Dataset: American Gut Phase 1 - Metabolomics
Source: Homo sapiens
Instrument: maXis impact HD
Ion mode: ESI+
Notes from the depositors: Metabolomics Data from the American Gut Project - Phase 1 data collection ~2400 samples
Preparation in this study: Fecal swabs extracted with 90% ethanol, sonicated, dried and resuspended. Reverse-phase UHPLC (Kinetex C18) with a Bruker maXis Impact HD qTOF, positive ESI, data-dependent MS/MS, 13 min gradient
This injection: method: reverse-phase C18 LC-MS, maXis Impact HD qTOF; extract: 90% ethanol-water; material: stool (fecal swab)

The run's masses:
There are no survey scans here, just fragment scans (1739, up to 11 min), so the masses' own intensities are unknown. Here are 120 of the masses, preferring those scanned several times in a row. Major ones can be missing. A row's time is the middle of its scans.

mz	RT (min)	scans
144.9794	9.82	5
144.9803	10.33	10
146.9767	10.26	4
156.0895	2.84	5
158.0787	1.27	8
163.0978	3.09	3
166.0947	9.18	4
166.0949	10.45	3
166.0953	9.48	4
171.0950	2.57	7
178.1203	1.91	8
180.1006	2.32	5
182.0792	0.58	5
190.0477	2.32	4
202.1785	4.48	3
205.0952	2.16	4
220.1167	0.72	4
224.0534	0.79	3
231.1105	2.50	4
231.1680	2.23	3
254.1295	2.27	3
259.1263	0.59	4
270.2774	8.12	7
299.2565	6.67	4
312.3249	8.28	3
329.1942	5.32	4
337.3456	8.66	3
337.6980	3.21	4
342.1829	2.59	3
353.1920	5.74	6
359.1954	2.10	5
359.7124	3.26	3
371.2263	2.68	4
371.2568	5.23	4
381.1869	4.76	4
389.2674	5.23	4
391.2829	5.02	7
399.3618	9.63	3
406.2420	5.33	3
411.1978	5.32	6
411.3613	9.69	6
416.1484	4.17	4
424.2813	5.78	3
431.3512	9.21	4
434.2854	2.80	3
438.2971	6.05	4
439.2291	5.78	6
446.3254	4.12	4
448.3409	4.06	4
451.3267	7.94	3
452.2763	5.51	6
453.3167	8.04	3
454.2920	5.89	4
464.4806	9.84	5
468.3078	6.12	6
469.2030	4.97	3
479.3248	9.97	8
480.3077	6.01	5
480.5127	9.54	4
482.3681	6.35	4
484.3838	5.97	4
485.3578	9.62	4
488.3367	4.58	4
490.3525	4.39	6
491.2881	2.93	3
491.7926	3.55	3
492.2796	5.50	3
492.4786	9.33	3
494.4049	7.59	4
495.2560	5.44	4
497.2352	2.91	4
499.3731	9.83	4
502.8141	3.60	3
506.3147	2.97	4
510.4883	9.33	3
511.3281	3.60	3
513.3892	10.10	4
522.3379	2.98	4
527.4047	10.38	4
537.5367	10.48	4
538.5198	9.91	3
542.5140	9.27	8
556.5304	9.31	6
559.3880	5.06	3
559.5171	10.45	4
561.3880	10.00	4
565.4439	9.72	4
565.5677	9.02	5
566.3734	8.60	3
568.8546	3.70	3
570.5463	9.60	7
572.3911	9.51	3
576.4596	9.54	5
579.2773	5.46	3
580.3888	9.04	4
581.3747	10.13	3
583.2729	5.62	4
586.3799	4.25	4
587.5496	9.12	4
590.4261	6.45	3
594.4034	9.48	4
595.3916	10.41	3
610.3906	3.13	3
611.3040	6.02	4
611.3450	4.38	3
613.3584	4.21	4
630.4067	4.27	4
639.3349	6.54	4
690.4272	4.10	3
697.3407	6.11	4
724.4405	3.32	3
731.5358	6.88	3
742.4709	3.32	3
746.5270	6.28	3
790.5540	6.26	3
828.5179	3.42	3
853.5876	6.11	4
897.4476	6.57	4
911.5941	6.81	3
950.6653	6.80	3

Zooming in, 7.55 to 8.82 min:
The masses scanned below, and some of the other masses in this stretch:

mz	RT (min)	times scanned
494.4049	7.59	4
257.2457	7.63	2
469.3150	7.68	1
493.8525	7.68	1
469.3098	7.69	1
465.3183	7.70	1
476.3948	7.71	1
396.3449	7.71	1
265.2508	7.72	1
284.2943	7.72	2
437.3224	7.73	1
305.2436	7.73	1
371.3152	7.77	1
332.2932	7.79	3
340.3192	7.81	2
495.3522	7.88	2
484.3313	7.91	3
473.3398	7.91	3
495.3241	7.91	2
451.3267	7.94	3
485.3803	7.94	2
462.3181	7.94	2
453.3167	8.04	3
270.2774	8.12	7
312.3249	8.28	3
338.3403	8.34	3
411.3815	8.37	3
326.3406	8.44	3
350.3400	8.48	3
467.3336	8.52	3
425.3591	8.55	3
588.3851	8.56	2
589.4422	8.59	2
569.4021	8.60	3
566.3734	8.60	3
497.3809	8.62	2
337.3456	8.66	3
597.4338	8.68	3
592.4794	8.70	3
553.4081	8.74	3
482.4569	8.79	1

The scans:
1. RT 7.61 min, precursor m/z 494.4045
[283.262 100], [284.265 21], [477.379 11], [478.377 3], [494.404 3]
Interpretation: Ion formula C26H56NO7+; adduct and structure open. Much of the strong signal is not assigned to this ion.

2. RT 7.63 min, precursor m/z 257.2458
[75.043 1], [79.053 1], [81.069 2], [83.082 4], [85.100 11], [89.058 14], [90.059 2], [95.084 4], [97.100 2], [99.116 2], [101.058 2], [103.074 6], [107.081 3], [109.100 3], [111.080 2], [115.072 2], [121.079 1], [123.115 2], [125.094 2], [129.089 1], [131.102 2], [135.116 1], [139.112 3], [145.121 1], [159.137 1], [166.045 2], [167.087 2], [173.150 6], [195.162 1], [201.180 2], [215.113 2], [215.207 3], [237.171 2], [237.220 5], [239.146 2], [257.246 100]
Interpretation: Best ion formula, uncertain: C16H33O2+. This scan alone may not settle the call.

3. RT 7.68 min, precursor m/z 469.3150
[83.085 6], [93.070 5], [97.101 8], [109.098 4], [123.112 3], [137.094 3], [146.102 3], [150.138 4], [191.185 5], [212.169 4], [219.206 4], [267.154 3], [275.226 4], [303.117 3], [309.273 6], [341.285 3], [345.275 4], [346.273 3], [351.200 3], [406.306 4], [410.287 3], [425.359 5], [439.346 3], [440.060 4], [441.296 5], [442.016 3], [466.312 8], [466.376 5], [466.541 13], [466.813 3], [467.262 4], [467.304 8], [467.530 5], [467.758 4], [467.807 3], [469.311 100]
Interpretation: Fragments with one fitting formula: 97.101 C7H13+, 93.070 C7H9+, 83.085 C6H11+.

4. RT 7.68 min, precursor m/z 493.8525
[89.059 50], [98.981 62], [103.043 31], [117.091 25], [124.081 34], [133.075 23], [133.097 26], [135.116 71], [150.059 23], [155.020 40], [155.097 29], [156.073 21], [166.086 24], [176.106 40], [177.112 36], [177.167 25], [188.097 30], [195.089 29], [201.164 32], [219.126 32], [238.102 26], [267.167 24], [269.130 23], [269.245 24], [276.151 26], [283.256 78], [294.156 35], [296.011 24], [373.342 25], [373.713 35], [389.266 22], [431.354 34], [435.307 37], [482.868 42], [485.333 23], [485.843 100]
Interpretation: Fragments with one fitting formula: 135.116 C10H15+, 133.097 C5H13N2O2+, 89.059 C4H9O2+. Possible markers: 89.059 (polyethylene glycol unit).

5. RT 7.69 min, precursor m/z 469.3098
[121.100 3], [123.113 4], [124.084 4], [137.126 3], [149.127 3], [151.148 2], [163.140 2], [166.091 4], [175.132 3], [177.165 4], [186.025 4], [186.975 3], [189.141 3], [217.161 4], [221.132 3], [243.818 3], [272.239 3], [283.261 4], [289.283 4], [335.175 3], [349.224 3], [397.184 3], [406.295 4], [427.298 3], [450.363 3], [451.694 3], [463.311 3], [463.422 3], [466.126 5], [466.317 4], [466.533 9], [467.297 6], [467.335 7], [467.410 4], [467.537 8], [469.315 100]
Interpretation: Precursor loses C2H2O to 427.298. Fragments with one fitting formula: 151.148 C11H19+, 121.100 C9H13+.

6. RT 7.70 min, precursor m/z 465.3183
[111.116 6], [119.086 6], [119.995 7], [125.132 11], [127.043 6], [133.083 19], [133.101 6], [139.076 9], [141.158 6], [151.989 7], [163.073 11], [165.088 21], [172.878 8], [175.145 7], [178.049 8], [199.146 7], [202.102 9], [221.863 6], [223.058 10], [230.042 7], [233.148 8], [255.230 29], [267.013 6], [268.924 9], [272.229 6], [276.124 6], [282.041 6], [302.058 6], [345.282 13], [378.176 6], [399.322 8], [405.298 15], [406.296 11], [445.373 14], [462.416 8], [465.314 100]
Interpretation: Precursor loses C2H4O2 to 405.298. Fragments with one fitting formula: 139.076 C8H11O2+, 133.101 C10H13+, 125.132 C9H17+, 119.086 C9H11+, 111.116 C8H15+.

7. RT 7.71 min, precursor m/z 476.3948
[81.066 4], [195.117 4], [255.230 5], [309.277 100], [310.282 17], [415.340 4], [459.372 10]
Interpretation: Best ion formula, uncertain: C26H54NO6+. This scan alone may not settle the call. Much of the strong signal is not assigned to this ion.

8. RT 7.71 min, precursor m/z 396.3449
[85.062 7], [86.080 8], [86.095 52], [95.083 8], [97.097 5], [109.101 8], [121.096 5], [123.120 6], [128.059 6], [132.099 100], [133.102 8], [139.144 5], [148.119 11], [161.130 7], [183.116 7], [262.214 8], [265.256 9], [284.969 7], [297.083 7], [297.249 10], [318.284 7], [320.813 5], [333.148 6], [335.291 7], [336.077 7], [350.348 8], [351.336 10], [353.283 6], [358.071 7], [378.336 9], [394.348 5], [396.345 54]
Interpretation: Ion formula C24H46NO3+; adduct and structure open. This scan alone may not settle the call. Much of the strong signal is not assigned to this ion.

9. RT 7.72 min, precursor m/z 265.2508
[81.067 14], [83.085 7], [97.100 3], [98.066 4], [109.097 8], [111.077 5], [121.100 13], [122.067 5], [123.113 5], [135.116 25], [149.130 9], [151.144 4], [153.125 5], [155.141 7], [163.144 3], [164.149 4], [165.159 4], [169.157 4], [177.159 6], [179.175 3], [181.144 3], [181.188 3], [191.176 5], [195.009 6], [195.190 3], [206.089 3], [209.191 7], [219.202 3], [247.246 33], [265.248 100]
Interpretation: Fragments with one fitting formula: 135.116 C10H15+, 97.100 C7H13+, 83.085 C6H11+.

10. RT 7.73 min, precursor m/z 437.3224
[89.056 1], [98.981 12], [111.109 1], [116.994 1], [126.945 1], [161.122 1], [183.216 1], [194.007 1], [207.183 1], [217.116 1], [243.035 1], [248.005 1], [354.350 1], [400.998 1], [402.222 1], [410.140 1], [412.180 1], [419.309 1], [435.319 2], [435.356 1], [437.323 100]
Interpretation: Best ion formula, uncertain: C24H46NaO5+. This ion alone may not settle the call.

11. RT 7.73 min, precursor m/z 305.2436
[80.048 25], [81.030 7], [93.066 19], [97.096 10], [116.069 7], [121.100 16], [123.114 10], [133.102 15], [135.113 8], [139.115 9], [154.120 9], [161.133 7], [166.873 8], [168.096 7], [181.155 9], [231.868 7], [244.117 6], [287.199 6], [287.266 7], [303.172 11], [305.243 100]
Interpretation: Best ion formula, uncertain: C18H34NaO2+. This ion alone may not settle the call.

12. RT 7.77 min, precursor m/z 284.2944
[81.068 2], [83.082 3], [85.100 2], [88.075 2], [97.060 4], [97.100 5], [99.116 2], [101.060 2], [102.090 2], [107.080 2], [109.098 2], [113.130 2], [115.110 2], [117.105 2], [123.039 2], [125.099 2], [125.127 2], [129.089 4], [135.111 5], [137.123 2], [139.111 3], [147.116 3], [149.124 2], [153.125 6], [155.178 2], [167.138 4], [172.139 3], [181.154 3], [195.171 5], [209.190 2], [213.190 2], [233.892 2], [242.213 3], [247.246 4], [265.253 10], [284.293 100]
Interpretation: Best ion formula, uncertain: C18H38NO+.

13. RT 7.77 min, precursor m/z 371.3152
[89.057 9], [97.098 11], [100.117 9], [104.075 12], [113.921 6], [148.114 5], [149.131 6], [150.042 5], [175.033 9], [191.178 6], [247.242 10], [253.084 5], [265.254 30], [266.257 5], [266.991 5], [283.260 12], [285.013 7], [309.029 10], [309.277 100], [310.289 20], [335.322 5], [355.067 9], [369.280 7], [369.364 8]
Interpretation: Best ion formula, uncertain: C22H43O4+.
Peak formulas, by exact mass: 149.131 C11H17+ | 191.178 C14H23+ | 309.277 C20H37O2+ loss of C2H6O2

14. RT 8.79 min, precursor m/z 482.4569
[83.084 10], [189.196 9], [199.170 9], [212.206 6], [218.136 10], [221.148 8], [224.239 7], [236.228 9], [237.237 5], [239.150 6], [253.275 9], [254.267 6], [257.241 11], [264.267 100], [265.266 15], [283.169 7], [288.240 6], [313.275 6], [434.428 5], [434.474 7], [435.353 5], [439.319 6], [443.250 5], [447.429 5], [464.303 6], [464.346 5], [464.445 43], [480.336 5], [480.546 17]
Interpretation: Best ion formula, uncertain: C30H60NO3+. This ion alone may not settle the call.
Peak formulas, by exact mass: 199.170 C12H23O2+ | 264.267 C18H34N+ | 313.275 C19H37O3+ loss of C11H23N | 464.445 C30H58NO2+ loss of H2O

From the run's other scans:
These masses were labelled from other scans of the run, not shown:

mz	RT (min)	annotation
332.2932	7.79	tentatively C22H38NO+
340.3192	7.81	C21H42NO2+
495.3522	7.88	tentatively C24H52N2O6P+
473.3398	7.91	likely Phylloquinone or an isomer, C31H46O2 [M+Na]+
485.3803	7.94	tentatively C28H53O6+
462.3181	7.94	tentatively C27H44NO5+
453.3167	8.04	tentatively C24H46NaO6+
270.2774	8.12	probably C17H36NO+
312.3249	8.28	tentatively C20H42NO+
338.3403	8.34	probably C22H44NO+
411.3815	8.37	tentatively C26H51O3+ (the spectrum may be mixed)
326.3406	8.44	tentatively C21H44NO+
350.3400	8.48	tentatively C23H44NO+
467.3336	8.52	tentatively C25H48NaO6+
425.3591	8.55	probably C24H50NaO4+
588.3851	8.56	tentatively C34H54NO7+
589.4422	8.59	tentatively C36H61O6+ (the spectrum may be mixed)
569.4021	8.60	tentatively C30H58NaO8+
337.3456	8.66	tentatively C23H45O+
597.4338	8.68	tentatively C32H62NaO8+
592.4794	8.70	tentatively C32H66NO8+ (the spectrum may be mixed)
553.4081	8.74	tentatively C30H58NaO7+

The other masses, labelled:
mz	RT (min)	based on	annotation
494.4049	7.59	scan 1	probably C26H56NO7+ (the spectrum may be mixed)
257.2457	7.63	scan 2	tentatively C16H33O2+
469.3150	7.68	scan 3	unknown
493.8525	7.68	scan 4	unknown
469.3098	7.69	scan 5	unknown
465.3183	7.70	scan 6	unknown
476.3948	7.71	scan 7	tentatively C26H54NO6+ (the spectrum may be mixed)
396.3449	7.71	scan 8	probably C24H46NO3+ (the spectrum may be mixed)
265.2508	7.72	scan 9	unknown
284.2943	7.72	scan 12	tentatively C18H38NO+
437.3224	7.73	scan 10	tentatively C24H46NaO5+
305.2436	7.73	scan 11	tentatively C18H34NaO2+
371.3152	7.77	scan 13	tentatively C22H43O4+
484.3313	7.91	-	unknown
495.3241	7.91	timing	probably [M+2Na-H]+ of the molecule that gives 473.3398 (likely Phylloquinone or an isomer)
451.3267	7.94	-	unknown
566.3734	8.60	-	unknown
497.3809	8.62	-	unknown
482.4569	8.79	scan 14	tentatively C30H60NO3+

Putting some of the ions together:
- At 7.91 min, 2 masses probably come from one molecule, likely Phylloquinone or an isomer (C31H46O2): 473.3398 [M+Na]+ and 495.3241 [M+2Na-H]+.